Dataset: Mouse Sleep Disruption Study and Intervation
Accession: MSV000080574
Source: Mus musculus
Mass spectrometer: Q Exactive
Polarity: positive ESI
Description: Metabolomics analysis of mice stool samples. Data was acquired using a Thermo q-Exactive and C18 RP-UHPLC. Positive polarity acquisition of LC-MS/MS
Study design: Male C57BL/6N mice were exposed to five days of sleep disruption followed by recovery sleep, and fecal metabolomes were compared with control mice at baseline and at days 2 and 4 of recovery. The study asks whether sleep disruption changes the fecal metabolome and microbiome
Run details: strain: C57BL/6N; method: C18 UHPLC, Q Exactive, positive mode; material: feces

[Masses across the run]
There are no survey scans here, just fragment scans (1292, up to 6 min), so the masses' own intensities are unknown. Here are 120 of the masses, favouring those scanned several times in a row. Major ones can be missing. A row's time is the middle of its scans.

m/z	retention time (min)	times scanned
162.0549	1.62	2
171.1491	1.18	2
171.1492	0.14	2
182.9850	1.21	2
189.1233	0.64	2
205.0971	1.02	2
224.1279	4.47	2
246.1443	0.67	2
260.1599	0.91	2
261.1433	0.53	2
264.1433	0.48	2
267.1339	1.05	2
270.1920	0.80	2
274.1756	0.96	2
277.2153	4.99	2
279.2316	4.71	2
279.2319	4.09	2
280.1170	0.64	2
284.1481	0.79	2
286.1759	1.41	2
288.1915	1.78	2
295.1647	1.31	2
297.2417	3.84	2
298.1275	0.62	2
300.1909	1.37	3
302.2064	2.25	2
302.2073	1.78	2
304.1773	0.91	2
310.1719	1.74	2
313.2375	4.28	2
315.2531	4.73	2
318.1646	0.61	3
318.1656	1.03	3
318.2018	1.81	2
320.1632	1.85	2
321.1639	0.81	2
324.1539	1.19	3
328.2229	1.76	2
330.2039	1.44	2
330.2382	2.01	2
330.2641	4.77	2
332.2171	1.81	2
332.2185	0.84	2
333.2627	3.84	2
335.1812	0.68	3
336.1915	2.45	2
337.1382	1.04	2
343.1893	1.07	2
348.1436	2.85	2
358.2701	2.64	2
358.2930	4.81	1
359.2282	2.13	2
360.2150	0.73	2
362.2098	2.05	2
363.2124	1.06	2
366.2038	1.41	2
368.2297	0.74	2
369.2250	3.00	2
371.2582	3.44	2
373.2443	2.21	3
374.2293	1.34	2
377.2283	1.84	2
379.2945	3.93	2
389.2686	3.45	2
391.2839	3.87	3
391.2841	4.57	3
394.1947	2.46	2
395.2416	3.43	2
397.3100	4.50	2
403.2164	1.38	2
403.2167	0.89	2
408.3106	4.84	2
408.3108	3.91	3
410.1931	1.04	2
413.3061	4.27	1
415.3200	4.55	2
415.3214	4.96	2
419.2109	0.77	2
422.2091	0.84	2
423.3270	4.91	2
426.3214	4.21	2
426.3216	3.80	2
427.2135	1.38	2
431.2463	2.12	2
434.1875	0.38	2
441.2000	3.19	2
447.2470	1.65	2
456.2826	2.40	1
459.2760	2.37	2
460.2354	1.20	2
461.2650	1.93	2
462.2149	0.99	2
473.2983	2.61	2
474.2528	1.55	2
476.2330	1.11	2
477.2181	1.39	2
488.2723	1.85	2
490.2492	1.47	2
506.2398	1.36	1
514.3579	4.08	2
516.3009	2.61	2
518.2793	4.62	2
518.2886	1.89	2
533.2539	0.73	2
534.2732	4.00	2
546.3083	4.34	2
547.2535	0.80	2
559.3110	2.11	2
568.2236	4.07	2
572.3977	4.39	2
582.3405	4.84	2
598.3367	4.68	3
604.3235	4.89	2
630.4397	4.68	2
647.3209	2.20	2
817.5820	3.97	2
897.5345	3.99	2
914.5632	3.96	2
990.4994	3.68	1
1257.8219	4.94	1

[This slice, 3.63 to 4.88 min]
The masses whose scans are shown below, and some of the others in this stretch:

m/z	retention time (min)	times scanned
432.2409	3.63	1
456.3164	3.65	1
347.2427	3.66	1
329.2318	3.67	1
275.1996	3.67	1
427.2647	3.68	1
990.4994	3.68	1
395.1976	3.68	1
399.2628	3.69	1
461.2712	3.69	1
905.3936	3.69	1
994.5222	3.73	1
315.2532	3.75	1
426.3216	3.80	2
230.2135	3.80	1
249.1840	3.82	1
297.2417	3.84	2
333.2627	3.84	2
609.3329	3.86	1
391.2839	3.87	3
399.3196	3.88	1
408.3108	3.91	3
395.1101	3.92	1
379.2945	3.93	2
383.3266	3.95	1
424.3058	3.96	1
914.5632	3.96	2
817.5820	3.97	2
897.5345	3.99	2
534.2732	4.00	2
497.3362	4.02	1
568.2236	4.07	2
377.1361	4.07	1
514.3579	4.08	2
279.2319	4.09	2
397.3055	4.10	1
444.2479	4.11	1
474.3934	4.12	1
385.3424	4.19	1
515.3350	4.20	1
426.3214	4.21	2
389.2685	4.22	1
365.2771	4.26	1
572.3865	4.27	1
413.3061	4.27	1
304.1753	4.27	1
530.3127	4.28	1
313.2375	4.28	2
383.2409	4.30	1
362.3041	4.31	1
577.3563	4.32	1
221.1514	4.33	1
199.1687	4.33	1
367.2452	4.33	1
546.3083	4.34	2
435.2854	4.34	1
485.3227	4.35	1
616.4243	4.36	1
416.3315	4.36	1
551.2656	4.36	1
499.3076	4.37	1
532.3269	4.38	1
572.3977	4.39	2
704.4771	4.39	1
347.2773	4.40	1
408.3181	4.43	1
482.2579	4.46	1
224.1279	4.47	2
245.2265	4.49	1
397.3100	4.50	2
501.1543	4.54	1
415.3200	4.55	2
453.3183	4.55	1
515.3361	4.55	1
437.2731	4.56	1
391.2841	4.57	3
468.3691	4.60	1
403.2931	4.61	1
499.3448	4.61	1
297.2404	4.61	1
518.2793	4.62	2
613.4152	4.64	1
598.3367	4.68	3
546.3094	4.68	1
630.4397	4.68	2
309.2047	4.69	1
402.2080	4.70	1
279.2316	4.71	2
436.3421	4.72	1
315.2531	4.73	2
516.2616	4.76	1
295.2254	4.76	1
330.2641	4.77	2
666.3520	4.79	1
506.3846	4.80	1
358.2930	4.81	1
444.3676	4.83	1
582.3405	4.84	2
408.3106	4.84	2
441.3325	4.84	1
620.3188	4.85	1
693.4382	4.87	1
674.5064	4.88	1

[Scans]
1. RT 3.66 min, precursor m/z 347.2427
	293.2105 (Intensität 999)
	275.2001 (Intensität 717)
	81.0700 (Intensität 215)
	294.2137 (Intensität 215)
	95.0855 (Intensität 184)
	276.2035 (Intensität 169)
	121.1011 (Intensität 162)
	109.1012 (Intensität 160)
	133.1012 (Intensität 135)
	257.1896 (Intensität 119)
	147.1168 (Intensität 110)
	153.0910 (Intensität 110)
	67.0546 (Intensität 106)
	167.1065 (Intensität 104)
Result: Ion C18H35O6+, likely [M+H]+ of C18H34O6; structure open. Class: Fatty Acyls.
Annotated peaks:
- 67.0546 C5H7+
- 81.0700 C6H9+
- 95.0855 C7H11+
- 109.1012 C8H13+
- 121.1011 C9H13+
- 133.1012 C10H13+
- 147.1168 C11H15+
- 153.0910 C9H13O2+
- 167.1065 C10H15O2+
- 257.1896 C18H25O+
- 275.2001 C18H27O2+
- 293.2105 C18H29O3+ loss of 3 H2O

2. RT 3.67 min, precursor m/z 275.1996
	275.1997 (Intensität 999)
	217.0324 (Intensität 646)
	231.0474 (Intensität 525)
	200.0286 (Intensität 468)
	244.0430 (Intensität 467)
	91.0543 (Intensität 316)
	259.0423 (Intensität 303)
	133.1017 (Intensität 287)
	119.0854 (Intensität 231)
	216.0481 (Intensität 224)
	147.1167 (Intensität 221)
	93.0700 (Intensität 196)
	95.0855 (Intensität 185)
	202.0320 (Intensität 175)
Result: Ion formula C18H27O2+; adduct and structure open.
Annotated peaks:
- 91.0543 C7H7+
- 93.0700 C7H9+
- 95.0855 C7H11+
- 119.0854 C9H11+
- 133.1017 C10H13+
- 147.1167 C11H15+
- 275.1997 precursor

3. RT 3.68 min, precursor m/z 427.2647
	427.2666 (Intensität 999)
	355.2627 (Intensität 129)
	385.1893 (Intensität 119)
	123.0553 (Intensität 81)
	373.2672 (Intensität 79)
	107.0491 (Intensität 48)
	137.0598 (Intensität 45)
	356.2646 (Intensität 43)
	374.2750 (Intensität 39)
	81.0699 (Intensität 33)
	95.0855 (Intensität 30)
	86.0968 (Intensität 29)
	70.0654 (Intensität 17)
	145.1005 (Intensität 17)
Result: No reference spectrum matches. Formula: undetermined. Small ions: 145.1005 C11H13+, 95.0855 C7H11+, 86.0968 C5H12N+, 81.0699 C6H9+, 70.0654 C4H8N+.

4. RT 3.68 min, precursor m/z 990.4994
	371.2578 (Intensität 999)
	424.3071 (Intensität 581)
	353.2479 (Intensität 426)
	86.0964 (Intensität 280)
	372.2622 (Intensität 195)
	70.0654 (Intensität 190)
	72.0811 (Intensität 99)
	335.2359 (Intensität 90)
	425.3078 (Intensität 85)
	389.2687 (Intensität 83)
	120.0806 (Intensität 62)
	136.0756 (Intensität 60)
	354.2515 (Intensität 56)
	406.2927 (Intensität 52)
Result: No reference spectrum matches. Formula: undetermined. Small ions: 86.0964 C5H12N+, 72.0811 C4H10N+, 70.0654 C4H8N+.

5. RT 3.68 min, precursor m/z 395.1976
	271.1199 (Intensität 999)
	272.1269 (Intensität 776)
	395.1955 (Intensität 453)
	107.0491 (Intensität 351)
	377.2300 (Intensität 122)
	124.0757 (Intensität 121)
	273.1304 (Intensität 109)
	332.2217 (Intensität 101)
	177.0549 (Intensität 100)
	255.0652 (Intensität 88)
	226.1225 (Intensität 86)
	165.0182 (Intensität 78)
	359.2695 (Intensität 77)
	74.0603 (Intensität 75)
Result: Tentative composition C23H27N2O4+.
Annotated peaks:
- 74.0603 C3H8NO+
- 107.0491 C7H7O+
- 124.0757 C7H10NO+
- 165.0182 C8H5O4+
- 177.0549 C10H9O3+
- 226.1225 C15H16NO+
- 255.0652 C15H11O4+
- 271.1199 C16H17NO3+•
- 272.1269 C16H18NO3+
- 395.1955 precursor

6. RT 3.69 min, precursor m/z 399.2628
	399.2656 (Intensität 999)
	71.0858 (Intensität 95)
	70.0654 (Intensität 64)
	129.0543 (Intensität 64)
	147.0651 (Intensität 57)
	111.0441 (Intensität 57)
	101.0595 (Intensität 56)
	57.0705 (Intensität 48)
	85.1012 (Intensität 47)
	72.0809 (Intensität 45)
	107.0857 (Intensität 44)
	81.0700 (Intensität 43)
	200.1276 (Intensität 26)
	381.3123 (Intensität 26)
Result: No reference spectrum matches. Formula candidates: C24H35N2O3+ 0.24. Small ions: 107.0857 C8H11+, 85.1012 C6H13+, 81.0700 C6H9+, 72.0809 C4H10N+, 71.0858 C5H11+, 70.0654 C4H8N+, 57.0705 C4H9+.

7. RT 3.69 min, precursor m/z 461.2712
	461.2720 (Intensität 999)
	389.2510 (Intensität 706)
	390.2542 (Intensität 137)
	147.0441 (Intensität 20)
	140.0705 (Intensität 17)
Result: [M+Na]+ of C21H42O9; a weak lead is CCCCCCOCCOCCOCCOCCOCCOCCOCCC(=O)O or something close to it. Class: Carboxylic acids and derivatives.
Candidates for C21H42O9 [M+Na]+, with the chance of each:
- 0.38 CCCCCCOCCOCCOCCOCCOCCOCCOCCC(=O)O
- 0.17 CC(O)COC(C)COC(C)COC(C)COC(C)COC(C)COCCC(=O)O
- 0.03 CC(O)COC(C)COC(C)COC(C)COC(C)COC(C)COC(C)C(=O)O (in silico)
- 0.42 other

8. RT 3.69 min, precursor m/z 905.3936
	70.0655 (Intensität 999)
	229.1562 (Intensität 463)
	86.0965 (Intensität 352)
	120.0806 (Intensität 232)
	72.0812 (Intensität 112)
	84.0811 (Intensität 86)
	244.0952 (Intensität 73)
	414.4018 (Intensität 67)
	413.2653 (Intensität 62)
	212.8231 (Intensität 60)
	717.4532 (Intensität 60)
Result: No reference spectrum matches. Formula: undetermined. Small ions: 86.0965 C5H12N+, 84.0811 C5H10N+, 72.0812 C4H10N+, 70.0655 C4H8N+.

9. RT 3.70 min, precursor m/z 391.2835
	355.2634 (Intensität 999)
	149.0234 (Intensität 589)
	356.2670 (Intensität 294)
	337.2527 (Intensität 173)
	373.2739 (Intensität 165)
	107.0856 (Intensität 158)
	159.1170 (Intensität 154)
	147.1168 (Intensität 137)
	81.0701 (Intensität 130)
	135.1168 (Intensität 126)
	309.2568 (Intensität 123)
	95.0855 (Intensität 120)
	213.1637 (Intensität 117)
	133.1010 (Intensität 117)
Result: [M+H]+ of C24H38O4; probably 12-Ketolithocholic acid, CC(CCC(=O)O)C1CCC2C3CCC4CC(O)CCC4(C)C3CC(=O)C12C or a near isomer. Class: Steroids and steroid derivatives.
Annotated peaks:
- 81.0701 C6H9+
- 95.0855 C7H11+
- 107.0856 C8H11+
- 133.1010 C10H13+
- 135.1168 C10H15+
- 147.1168 C11H15+
- 149.0234 C8H5O3+
- 159.1170 C12H15+
- 213.1637 C16H21+
- 309.2568 C23H33+
- 337.2527 C24H33O+ loss of 3 H2O
- 355.2634 C24H35O2+ loss of 2 H2O
- 373.2739 C24H37O3+ loss of H2O
Candidates for C24H38O4 [M+H]+, with the chance of each:
- 0.28 12-Ketolithocholic acid, CC(CCC(=O)O)C1CCC2C3CCC4CC(O)CCC4(C)C3CC(=O)C12C
- 0.12 3beta-Hydroxy-11-oxo-5beta-cholan-24-oic Acid, CC(CCC(=O)O)C1CCC2C3CCC4CC(O)CCC4(C)C3C(=O)CC12C
- 0.06 3alpha,7beta-Dihydroxy-5beta-chol-22-en-24-oic Acid, CC(C=CC(=O)O)C1CCC2C3C(O)CC4CC(O)CCC4(C)C3CCC12C
- 0.05 7beta-Hydroxy-12-oxo-5beta-cholan-24-oic Acid, CC(CCC(=O)O)C1CCC2C3C(O)CC4CCCCC4(C)C3CC(=O)C12C
- 0.49 other

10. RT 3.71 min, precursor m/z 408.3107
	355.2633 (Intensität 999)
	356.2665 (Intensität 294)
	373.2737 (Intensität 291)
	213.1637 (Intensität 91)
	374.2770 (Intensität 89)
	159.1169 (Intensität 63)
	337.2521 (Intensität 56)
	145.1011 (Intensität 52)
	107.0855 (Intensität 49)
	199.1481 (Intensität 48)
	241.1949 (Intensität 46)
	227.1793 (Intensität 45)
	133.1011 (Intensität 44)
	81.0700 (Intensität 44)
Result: Appears at about the same time as scan 9, and the two masses fit one molecule, C24H38O4, as [M+H]+ there and [M+NH4]+ here. Going by this scan only: [M+NH4]+ of C24H38O4; a weak lead is 7alpha-hydroxy-3-oxo-5beta-cholan-24-oate, CC(CCC(=O)O)C1CCC2C3C(O)CC4CC(=O)CCC4(C)C3CCC12C or something close to it. Class: Steroids and steroid derivatives.
Annotated peaks:
- 81.0700 C6H9+
- 107.0855 C8H11+
- 133.1011 C10H13+
- 145.1011 C11H13+
- 159.1169 C12H15+
- 199.1481 C15H19+
- 213.1637 C16H21+
- 337.2521 C24H33O+
- 355.2633 C24H35O2+ loss of 2 H2O + NH3
- 373.2737 C24H37O3+ loss of H2O + NH3

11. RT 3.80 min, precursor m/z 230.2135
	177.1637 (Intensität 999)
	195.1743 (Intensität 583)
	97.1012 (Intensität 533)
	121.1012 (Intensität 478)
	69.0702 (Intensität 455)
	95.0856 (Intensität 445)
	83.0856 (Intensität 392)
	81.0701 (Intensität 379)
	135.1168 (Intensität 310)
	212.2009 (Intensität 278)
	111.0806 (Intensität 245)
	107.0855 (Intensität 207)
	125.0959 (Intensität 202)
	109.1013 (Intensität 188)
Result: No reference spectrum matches. Formula: undetermined. Small ions: 83.0856 C6H11+, 69.0702 C5H9+.

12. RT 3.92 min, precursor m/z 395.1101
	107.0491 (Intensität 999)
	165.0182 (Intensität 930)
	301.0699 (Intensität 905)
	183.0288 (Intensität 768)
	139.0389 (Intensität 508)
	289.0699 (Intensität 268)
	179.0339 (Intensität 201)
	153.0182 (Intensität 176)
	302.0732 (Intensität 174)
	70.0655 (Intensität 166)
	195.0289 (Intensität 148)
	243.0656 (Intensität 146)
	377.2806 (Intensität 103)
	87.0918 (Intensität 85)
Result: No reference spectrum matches. Formula: undetermined. Small ions: 87.0918 C4H11N2+, 70.0655 C4H8N+.

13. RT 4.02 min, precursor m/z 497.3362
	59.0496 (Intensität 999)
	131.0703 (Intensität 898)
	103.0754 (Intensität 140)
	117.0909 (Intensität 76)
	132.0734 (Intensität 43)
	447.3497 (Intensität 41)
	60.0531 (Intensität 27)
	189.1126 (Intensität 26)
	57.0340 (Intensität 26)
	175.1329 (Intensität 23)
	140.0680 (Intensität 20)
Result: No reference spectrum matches. Formula candidates: C30H45N2O4+ 0.37. Small ions: 59.0496 C3H7O+.

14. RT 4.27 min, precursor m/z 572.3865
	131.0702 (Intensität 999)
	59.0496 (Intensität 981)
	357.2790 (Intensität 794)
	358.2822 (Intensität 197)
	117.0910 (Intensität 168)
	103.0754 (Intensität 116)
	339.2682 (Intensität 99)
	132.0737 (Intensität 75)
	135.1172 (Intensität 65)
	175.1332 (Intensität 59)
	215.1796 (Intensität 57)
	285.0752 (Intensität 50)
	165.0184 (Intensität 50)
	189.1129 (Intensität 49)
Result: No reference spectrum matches. Formula: undetermined. Small ions: 135.1172 C10H15+, 59.0496 C3H7O+.

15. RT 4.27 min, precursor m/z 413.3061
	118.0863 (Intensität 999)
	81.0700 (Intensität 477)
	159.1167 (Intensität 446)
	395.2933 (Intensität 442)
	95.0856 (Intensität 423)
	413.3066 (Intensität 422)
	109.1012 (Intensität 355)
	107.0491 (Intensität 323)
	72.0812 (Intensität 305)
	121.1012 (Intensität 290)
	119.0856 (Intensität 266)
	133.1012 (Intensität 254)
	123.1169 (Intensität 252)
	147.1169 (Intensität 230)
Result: Ion formula C27H41O3+; adduct and structure open. Class: Steroids and steroid derivatives.
Annotated peaks:
- 81.0700 C6H9+
- 95.0856 C7H11+
- 107.0491 C7H7O+
- 109.1012 C8H13+
- 119.0856 C9H11+
- 121.1012 C9H13+
- 123.1169 C9H15+
- 133.1012 C10H13+
- 147.1169 C11H15+
- 159.1167 C12H15+
- 395.2933 C27H39O2+ loss of H2O
- 413.3066 precursor
Candidates for C27H40O3 [M+H]+, with the chance of each:
- 0.10 Calcipotriol, C=C1C(=CC=C2CCCC3(C)C2CCC3C(C)C=CC(O)C2CC2)CC(O)CC1O
- 0.90 other

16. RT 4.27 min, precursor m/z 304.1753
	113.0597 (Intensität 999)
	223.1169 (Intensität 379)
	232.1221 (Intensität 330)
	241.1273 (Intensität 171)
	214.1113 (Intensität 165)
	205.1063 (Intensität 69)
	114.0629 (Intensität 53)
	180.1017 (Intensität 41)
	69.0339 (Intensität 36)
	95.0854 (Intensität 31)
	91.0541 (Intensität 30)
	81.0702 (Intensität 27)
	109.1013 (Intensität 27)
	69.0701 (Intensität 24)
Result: Tentatively C=C(C)C(=O)OCCOCCOCCOC(=O)C(=C)C (C14H22O6, [M+NH4]+).
Annotated peaks:
- 113.0597 C6H9O2+
- 205.1063 C9H17O5+ loss of C5H9NO
- 223.1169 C9H19O6+ loss of C5H7N
Candidates for C14H22O6 [M+NH4]+, with the chance of each:
- 0.68 C=C(C)C(=O)OCCOCCOCCOC(=O)C(=C)C
- 0.32 other

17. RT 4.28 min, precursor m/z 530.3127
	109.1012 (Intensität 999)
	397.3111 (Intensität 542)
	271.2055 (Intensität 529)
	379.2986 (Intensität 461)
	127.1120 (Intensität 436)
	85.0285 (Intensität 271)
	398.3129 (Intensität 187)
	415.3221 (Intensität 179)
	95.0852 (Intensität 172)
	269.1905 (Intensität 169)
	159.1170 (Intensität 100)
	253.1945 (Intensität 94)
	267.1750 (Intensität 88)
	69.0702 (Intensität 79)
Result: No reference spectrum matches. Formula candidates: C30H44NO7+ 0.20. Small ions: 159.1170 C12H15+, 127.1120 C8H15O+, 109.1012 C8H13+, 95.0852 C7H11+, 85.0285 C4H5O2+, 69.0702 C5H9+.

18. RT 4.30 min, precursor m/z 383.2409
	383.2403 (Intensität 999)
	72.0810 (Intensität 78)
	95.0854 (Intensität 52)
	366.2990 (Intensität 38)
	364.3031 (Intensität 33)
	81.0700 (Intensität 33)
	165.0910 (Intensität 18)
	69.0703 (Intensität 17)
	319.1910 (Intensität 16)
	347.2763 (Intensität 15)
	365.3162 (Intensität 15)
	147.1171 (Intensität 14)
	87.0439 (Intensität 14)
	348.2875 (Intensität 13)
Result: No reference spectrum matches. Formula: undetermined. Small ions: 147.1171 C11H15+, 95.0854 C7H11+, 87.0439 C4H7O2+, 81.0700 C6H9+, 72.0810 C4H10N+, 69.0703 C5H9+.

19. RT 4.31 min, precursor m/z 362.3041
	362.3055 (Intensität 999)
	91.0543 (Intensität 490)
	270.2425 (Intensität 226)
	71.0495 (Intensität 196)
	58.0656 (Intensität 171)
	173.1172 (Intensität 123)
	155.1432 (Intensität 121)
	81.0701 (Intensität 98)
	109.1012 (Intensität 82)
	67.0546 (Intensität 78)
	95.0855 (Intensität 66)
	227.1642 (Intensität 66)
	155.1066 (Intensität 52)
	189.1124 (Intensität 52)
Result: Tentative composition C23H40NO2+. This scan alone may not settle the call.
Annotated peaks:
- 58.0656 C3H8N+
- 67.0546 C5H7+
- 71.0495 C4H7O+
- 81.0701 C6H9+
- 91.0543 C7H7+
- 95.0855 C7H11+
- 109.1012 C8H13+
- 155.1066 C9H15O2+
- 155.1432 C10H19O+
- 270.2425 C16H32NO2+ loss of C7H8
- 362.3055 precursor

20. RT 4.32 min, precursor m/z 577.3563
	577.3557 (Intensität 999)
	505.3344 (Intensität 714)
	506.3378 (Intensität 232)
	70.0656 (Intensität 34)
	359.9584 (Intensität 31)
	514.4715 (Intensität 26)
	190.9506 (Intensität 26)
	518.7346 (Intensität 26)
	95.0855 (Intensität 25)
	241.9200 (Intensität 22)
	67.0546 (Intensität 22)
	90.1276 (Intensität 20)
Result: Tentative composition C27H54NaO11+. This scan alone may not settle the call.
Candidates for C27H54O11 [M+Na]+, with the chance of each:
- 0.32 CCCCCCCCOCCOCCOCCOCCOCCOCCOCCOCCOCCC(=O)O
- 0.68 other

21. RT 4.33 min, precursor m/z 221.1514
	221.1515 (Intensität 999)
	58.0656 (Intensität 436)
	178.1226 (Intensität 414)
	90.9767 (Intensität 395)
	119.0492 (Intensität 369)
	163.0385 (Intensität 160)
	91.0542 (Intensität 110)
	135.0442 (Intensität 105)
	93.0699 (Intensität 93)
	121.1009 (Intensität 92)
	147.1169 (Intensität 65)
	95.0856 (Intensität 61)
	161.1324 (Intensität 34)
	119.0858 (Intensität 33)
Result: Ion formula C12H22NaO2+; adduct and structure open. Another ion of the same compound would help confirm this. Much of the strong signal is not assigned to this ion.

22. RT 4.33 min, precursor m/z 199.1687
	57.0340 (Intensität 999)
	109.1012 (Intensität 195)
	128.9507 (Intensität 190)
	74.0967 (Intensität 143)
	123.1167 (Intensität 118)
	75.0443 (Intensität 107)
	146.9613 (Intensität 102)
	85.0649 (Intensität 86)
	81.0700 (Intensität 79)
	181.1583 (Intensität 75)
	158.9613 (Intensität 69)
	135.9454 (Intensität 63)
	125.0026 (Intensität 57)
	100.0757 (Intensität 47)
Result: Ion C12H23O2+, likely [M+H]+ of C12H22O2; structure open.
Annotated peaks:
- 57.0340 C3H5O+
- 75.0443 C3H7O2+
- 81.0700 C6H9+
- 85.0649 C5H9O+
- 109.1012 C8H13+ loss of C4H10O2
- 123.1167 C9H15+ loss of C3H8O2
- 181.1583 C12H21O+ loss of H2O

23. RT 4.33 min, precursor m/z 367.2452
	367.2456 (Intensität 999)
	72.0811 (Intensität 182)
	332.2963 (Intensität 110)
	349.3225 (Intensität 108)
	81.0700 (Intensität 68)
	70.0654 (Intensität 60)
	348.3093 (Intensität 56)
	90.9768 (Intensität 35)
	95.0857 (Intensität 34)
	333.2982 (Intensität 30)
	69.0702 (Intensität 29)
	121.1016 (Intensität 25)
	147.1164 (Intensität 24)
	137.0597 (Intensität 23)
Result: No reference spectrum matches. Formula: undetermined. Small ions: 147.1164 C11H15+, 121.1016 C9H13+, 95.0857 C7H11+, 81.0700 C6H9+, 72.0811 C4H10N+, 70.0654 C4H8N+, 69.0702 C5H9+.

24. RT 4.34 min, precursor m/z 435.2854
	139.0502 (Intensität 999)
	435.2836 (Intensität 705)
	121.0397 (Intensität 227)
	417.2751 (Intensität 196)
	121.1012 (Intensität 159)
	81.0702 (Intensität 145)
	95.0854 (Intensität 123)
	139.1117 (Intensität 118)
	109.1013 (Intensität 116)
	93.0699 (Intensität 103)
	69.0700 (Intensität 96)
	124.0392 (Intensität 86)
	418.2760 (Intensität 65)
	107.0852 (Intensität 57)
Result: Ion C24H39N2O5+, likely [M+H]+ of C24H38N2O5; structure open.
Annotated peaks:
- 69.0700 C5H9+
- 81.0702 C6H9+
- 93.0699 C7H9+
- 95.0854 C7H11+
- 107.0852 C8H11+
- 109.1013 C8H13+
- 121.0397 C6H5N2O+
- 121.1012 C9H13+
- 124.0392 C6H6NO2+
- 139.0502 C6H7N2O2+
- 139.1117 C9H15O+
- 417.2751 C24H37N2O4+ loss of H2O
- 435.2836 precursor

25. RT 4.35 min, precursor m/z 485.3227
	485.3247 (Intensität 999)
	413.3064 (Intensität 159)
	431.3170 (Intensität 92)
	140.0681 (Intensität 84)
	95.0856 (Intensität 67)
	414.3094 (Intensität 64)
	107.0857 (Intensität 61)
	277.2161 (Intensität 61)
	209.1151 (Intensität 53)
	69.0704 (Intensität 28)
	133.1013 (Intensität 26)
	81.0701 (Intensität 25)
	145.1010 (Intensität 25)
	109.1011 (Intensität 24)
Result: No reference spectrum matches. Formula: undetermined. Small ions: 145.1010 C11H13+, 133.1013 C10H13+, 109.1011 C8H13+, 107.0857 C8H11+, 95.0856 C7H11+, 81.0701 C6H9+, 69.0704 C5H9+.

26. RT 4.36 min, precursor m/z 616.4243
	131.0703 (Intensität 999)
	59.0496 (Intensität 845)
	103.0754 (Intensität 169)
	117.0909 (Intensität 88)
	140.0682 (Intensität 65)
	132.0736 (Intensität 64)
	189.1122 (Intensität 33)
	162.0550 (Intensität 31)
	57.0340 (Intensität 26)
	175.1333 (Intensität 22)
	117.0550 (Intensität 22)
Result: Ion C29H62NO12+, likely [M+NH4]+ of C29H58O12; structure open.
Annotated peaks:
- 59.0496 C3H7O+
- 103.0754 C5H11O2+
- 117.0909 C6H13O2+
- 131.0703 C6H11O3+

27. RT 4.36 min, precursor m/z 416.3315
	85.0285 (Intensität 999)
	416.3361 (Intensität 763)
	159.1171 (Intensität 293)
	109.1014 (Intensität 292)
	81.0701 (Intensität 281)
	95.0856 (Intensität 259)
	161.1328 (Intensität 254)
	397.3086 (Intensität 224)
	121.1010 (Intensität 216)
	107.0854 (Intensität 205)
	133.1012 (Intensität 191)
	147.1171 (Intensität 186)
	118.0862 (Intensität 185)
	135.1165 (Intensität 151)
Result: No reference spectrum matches. Formula: undetermined. Small ions: 161.1328 C12H17+, 159.1171 C12H15+, 147.1171 C11H15+, 135.1165 C10H15+, 133.1012 C10H13+, 121.1010 C9H13+, 118.0862 C5H12NO2+, 109.1014 C8H13+, 107.0854 C8H11+, 95.0856 C7H11+, 85.0285 C4H5O2+, 81.0701 C6H9+.

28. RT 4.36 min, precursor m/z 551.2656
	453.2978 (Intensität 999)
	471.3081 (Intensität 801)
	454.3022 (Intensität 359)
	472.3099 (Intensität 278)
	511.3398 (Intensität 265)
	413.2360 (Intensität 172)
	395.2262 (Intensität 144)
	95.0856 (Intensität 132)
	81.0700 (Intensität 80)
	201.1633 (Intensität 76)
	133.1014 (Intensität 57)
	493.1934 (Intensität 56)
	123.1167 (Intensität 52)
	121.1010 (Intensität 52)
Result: Ion C27H44NaO8S+, likely [M+Na]+ of C27H44O8S; structure open. Class: Steroids and steroid derivatives.
Annotated peaks:
- 81.0700 C6H9+
- 95.0856 C7H11+
- 121.1010 C9H13+
- 123.1167 C9H15+
- 133.1014 C10H13+
- 201.1633 C15H21+
- 395.2262 C22H35O4S+
- 413.2360 C22H37O5S+
- 453.2978 C27H42NaO4+ loss of H2O4S
- 471.3081 C27H44NaO5+ loss of SO3

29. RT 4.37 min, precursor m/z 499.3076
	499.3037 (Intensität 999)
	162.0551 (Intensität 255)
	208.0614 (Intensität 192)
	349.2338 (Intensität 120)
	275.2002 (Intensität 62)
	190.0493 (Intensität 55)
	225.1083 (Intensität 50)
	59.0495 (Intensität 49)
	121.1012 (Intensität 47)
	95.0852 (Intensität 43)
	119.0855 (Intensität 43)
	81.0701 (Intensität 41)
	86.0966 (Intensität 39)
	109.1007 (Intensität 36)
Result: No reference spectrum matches. Formula: undetermined. Small ions: 121.1012 C9H13+, 119.0855 C9H11+, 109.1007 C8H13+, 95.0852 C7H11+, 86.0966 C5H12N+, 81.0701 C6H9+, 59.0495 C3H7O+.

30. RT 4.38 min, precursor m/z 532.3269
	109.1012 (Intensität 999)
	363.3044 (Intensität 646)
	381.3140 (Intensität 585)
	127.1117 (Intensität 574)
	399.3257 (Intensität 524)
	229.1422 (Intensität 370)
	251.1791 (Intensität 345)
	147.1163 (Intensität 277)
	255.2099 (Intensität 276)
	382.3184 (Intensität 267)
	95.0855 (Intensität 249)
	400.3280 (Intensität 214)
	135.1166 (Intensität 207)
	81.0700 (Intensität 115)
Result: Tentative composition C27H50NO7S+.
Annotated peaks:
- 81.0700 C6H9+
- 95.0855 C7H11+
- 109.1012 C8H13+
- 127.1117 C8H15O+
- 135.1166 C10H15+
- 147.1163 C11H15+
- 229.1422 C12H21O4+
- 251.1791 C19H23+
- 255.2099 C19H27+

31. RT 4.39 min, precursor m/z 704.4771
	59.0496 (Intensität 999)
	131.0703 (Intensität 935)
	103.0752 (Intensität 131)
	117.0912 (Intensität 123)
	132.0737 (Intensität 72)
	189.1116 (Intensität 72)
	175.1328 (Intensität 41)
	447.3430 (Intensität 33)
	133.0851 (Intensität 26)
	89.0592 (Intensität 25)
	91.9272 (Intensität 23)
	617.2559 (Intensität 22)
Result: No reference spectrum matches. Formula: undetermined. Small ions: 117.0912 C6H13O2+, 59.0496 C3H7O+.

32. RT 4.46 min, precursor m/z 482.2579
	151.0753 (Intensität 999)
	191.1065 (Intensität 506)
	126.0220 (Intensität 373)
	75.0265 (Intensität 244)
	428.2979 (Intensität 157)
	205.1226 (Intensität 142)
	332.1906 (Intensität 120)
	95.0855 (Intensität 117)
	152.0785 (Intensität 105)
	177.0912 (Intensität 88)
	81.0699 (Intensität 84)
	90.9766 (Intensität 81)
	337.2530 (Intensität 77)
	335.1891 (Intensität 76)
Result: Ion C25H40NO6S+, likely [M+H]+ of C25H39NO6S; structure open.
Annotated peaks:
- 75.0265 C3H7S+
- 81.0699 C6H9+
- 95.0855 C7H11+
- 126.0220 C2H8NO3S+
- 151.0753 C9H11O2+
- 177.0912 C11H13O2+
- 191.1065 C12H15O2+
- 205.1226 C13H17O2+
- 332.1906 C16H30NO4S+
- 335.1891 C16H31O5S+
- 337.2530 C24H33O+
Candidates for C25H39NO6S [M+H]+, with the chance of each:
- 0.15 CC(=CCCC1(C)CCc2cc(O)c(C)c(C)c2O1)CCCC(C)C(=O)NCCS(=O)(=O)O (in silico)
- 0.85 other

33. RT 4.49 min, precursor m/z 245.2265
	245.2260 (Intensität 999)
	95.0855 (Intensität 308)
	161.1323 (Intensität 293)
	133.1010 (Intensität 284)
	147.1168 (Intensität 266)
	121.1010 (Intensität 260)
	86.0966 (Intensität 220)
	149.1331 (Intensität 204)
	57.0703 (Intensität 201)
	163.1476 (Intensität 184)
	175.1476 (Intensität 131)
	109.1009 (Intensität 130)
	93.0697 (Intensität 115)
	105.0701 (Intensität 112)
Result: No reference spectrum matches. Formula: undetermined. Small ions: 163.1476 C12H19+, 161.1323 C12H17+, 149.1331 C11H17+, 147.1168 C11H15+, 133.1010 C10H13+, 121.1010 C9H13+, 109.1009 C8H13+, 105.0701 C8H9+, 95.0855 C7H11+, 93.0697 C7H9+, 57.0703 C4H9+.

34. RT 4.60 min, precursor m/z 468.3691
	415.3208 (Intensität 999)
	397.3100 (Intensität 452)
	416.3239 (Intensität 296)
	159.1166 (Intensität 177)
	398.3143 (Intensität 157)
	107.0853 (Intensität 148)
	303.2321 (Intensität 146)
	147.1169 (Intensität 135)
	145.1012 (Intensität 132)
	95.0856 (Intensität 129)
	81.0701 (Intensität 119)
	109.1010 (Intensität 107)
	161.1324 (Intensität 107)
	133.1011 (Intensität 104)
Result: Level 3: C27H46O5 | [M+NH4]+ | trihydroxycholestanoic acid or isomer | CC12C(O)CC3C(C(O)CC4CC(O)CCC43C)C1CCC2C(C)CCCC(C)C(=O)O Could also be CCC1C(O)C2C(CC(O)C3(C)C(C(C)CC(C)C(=O)O)CCC23)C2(C)CCC(O)CC12. Belongs to Lipids and lipid-like molecules > Steroids and steroid derivatives.
Annotated peaks:
- 81.0701 C6H9+
- 95.0856 C7H11+
- 107.0853 C8H11+
- 109.1010 C8H13+
- 133.1011 C10H13+
- 145.1012 C11H13+
- 147.1169 C11H15+
- 159.1166 C12H15+
- 161.1324 C12H17+
- 397.3100 C27H41O2+
- 415.3208 C27H43O3+ loss of 2 H2O + NH3

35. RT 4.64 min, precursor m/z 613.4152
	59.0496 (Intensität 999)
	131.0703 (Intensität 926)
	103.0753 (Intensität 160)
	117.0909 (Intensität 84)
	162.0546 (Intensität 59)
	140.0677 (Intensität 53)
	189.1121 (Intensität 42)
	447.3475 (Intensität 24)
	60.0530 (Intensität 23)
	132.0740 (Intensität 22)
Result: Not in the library, but it fragments like PPG (10) (CC(O)COC(C)COC(C)COC(C)COC(C)COC(C)COC(C)COC(C)COC(C)COC(C)CO) offset by +13.9793 = +O -H2. Formula C30H60O12, [M+H]+. Probably CH2 oxidized to a carbonyl; the site is not known. The link is tentative.
Annotated peaks:
- 59.0496 C3H7O+
- 117.0909 C6H13O2+
- 131.0703 C6H11O3+
- 189.1121 C9H17O4+
- 447.3475 C28H47O4+

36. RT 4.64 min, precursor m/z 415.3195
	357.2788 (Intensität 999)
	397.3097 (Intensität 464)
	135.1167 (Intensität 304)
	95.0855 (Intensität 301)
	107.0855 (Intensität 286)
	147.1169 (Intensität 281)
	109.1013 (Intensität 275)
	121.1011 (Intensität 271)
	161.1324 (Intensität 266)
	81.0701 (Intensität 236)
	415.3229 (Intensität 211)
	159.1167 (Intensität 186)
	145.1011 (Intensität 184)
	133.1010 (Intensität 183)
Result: Comes out with scan 34, and the two masses fit one molecule, C27H46O5, as [M+NH4]+ there and [M+H-2H2O]+ here. The ion is then C27H43O3+.
Annotated peaks:
- 81.0701 C6H9+
- 95.0855 C7H11+
- 107.0855 C8H11+
- 109.1013 C8H13+
- 121.1011 C9H13+
- 133.1010 C10H13+
- 135.1167 C10H15+
- 145.1011 C11H13+
- 147.1169 C11H15+
- 159.1167 C12H15+
- 161.1324 C12H17+
- 357.2788 C24H37O2+ loss of C3H6O
- 397.3097 C27H41O2+ loss of H2O
- 415.3229 precursor

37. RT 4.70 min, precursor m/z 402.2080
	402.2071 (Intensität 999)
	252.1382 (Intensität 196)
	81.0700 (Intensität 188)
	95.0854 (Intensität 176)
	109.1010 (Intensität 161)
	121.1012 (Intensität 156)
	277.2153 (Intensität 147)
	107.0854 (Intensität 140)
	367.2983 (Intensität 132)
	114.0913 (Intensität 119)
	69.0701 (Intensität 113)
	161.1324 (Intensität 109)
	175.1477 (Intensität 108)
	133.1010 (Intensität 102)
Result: Ion C21H33NNaO3S+, likely [M+Na]+ of C21H33NO3S; structure open. Class: Benzopyrans. Another ion of the same compound would help confirm this.
Annotated peaks:
- 69.0701 C5H9+
- 81.0700 C6H9+
- 95.0854 C7H11+
- 107.0854 C8H11+
- 109.1010 C8H13+
- 114.0913 C6H12NO+
- 121.1012 C9H13+
- 133.1010 C10H13+
- 161.1324 C12H17+
- 175.1477 C13H19+
- 252.1382 C12H23NNaOS+
- 402.2071 precursor

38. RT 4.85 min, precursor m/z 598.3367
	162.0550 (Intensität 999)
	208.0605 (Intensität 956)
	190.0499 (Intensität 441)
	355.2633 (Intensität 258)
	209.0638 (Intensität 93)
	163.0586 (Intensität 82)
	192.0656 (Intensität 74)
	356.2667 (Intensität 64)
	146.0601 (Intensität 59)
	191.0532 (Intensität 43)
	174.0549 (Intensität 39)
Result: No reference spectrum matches. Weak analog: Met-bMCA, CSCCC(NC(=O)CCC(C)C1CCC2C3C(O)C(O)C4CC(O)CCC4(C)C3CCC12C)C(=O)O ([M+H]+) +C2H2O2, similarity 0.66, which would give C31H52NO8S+. Formula: undetermined.

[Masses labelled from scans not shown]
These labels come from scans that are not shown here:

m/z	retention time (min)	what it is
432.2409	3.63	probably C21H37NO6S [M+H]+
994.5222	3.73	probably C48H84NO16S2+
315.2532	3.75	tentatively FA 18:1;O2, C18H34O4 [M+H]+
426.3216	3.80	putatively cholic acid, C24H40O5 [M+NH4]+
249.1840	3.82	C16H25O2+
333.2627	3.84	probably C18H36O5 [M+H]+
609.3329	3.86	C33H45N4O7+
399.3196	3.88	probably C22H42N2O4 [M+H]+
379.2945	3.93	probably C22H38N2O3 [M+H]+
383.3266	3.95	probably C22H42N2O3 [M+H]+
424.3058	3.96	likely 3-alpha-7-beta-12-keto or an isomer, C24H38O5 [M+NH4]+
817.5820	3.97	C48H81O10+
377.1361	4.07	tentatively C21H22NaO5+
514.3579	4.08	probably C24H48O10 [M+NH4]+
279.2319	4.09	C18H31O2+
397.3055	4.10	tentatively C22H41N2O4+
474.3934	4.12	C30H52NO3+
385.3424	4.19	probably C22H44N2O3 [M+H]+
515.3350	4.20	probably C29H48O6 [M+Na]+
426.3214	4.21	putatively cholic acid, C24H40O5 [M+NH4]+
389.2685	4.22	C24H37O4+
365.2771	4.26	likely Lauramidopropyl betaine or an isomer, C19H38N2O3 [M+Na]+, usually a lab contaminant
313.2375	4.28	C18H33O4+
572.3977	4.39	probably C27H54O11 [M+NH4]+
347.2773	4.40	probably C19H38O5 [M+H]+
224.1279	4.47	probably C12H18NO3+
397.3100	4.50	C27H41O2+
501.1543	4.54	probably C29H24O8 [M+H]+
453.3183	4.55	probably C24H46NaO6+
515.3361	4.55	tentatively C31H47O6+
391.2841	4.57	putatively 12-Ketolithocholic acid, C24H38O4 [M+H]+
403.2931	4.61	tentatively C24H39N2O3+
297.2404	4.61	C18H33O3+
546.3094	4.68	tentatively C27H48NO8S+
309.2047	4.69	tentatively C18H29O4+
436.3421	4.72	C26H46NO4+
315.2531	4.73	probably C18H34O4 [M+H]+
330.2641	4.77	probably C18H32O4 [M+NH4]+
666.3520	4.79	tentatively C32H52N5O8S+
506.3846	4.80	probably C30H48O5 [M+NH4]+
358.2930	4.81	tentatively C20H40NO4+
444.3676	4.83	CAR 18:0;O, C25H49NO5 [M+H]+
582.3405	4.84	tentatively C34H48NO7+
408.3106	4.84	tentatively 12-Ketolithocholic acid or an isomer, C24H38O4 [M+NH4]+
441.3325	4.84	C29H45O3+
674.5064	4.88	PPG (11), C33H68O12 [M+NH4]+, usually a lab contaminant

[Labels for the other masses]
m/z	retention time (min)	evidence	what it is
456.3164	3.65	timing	probably [M+NH4]+ of the molecule that gives 461.2712 (tentatively CCCCCCOCCOCCOCCOCCOCCOCCOCCC(=O)O or an isomer), usually a lab contaminant
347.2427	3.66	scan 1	probably C18H34O6 [M+H]+
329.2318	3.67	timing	probably [M+H-H2O]+ of the molecule that gives 347.2427 (C18H34O6)
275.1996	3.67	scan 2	C18H27O2+
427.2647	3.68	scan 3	not assigned
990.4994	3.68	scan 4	not assigned
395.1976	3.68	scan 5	tentatively C23H27N2O4+
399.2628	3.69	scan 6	not assigned
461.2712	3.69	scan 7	tentatively CCCCCCOCCOCCOCCOCCOCCOCCOCCC(=O)O or an isomer, C21H42O9 [M+Na]+, usually a lab contaminant
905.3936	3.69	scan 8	not assigned
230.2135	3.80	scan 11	not assigned
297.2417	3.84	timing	probably [M+H-2H2O]+ of the molecule that gives 333.2627 (C18H36O5)
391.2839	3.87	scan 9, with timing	likely 12-Ketolithocholic acid or an isomer, C24H38O4 [M+H]+, though it may just be [M+H-H2O]+ of the molecule that gives 426.3216 (putatively cholic acid)
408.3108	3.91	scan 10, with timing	tentatively 7alpha-hydroxy-3-oxo-5beta-cholan-24-oate or an isomer, C24H38O4 [M+NH4]+, though it may just be [M+NH4]+ of the molecule that gives 391.2839 (likely 12-Ketolithocholic acid or an isomer)
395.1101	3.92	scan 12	not assigned
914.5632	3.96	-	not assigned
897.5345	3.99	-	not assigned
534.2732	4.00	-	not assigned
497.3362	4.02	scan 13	not assigned
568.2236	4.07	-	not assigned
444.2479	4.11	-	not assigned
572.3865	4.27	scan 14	not assigned
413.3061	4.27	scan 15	C27H41O3+
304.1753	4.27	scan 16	tentatively C=C(C)C(=O)OCCOCCOCCOC(=O)C(=C)C, C14H22O6 [M+NH4]+, usually a lab contaminant
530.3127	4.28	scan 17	not assigned
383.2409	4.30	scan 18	not assigned
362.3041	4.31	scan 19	tentatively C23H40NO2+
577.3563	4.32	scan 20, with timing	probably [M+Na]+ of the molecule that gives 572.3977 (C27H54O11)
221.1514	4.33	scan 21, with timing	probably [M+Na]+ of the molecule that gives 199.1687 (C12H22O2)
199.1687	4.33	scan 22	probably C12H22O2 [M+H]+
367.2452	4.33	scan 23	not assigned
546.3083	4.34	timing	probably [M+NH4]+ of the molecule that gives 551.2656 (C27H44O8S)
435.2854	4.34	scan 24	probably C24H38N2O5 [M+H]+
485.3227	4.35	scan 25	not assigned
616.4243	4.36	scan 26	probably C29H58O12 [M+NH4]+
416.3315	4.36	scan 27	not assigned
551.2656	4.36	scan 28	probably C27H44O8S [M+Na]+
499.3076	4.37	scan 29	not assigned
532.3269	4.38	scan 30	tentatively C27H50NO7S+
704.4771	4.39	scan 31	not assigned
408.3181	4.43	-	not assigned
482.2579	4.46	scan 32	probably C25H39NO6S [M+H]+
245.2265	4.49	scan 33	not assigned
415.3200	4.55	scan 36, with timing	probably [M+H-2H2O]+ of the molecule that gives 468.3691 (tentatively trihydroxycholestanoic acid or an isomer)
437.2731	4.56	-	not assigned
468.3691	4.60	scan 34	tentatively trihydroxycholestanoic acid or an isomer, C27H46O5 [M+NH4]+
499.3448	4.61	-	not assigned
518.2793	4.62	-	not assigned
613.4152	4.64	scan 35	probably C30H60O12 [M+H]+
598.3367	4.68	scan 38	not assigned
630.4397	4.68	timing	probably [M+NH4]+ of the molecule that gives 613.4152 (C30H60O12)
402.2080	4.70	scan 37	probably C21H33NO3S [M+Na]+
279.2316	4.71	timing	probably [M+H-2H2O]+ of the molecule that gives 315.2531 (C18H34O4)
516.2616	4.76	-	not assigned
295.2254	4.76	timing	probably [M+H-H2O]+ of the molecule that gives 330.2641 (C18H32O4)
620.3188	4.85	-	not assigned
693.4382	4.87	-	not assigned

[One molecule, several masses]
- At 3.66 min, 2 masses probably come from one molecule, C18H34O6: 347.2427 [M+H]+ and 329.2318 [M+H-H2O]+.
- At 3.69 min, 2 masses probably come from one molecule, tentatively CCCCCCOCCOCCOCCOCCOCCOCCOCCC(=O)O or an isomer (C21H42O9), usually a lab contaminant: 461.2712 [M+Na]+ and 456.3164 [M+NH4]+.
- At 3.84 min, 2 masses probably come from one molecule, C18H36O5: 333.2627 [M+H]+ and 297.2417 [M+H-2H2O]+.
- At 4.33 min, 2 masses probably come from one molecule, C12H22O2: 199.1687 [M+H]+ and 221.1514 [M+Na]+.
- At 4.36 min, 2 masses probably come from one molecule, C27H44O8S: 551.2656 [M+Na]+ and 546.3083 [M+NH4]+.
- At 4.39 min, 2 masses probably come from one molecule, C27H54O11: 572.3977 [M+NH4]+ and 577.3563 [M+Na]+.
- At 4.60 min, 2 masses probably come from one molecule, tentatively trihydroxycholestanoic acid or an isomer (C27H46O5): 468.3691 [M+NH4]+ and 415.3200 [M+H-2H2O]+.
- At 4.64 min, 2 masses probably come from one molecule, C30H60O12: 613.4152 [M+H]+ and 630.4397 [M+NH4]+.
- At 4.73 min, 2 masses probably come from one molecule, C18H34O4: 315.2531 [M+H]+ and 279.2316 [M+H-2H2O]+.
- At 4.77 min, 2 masses probably come from one molecule, C18H32O4: 330.2641 [M+NH4]+ and 295.2254 [M+H-H2O]+.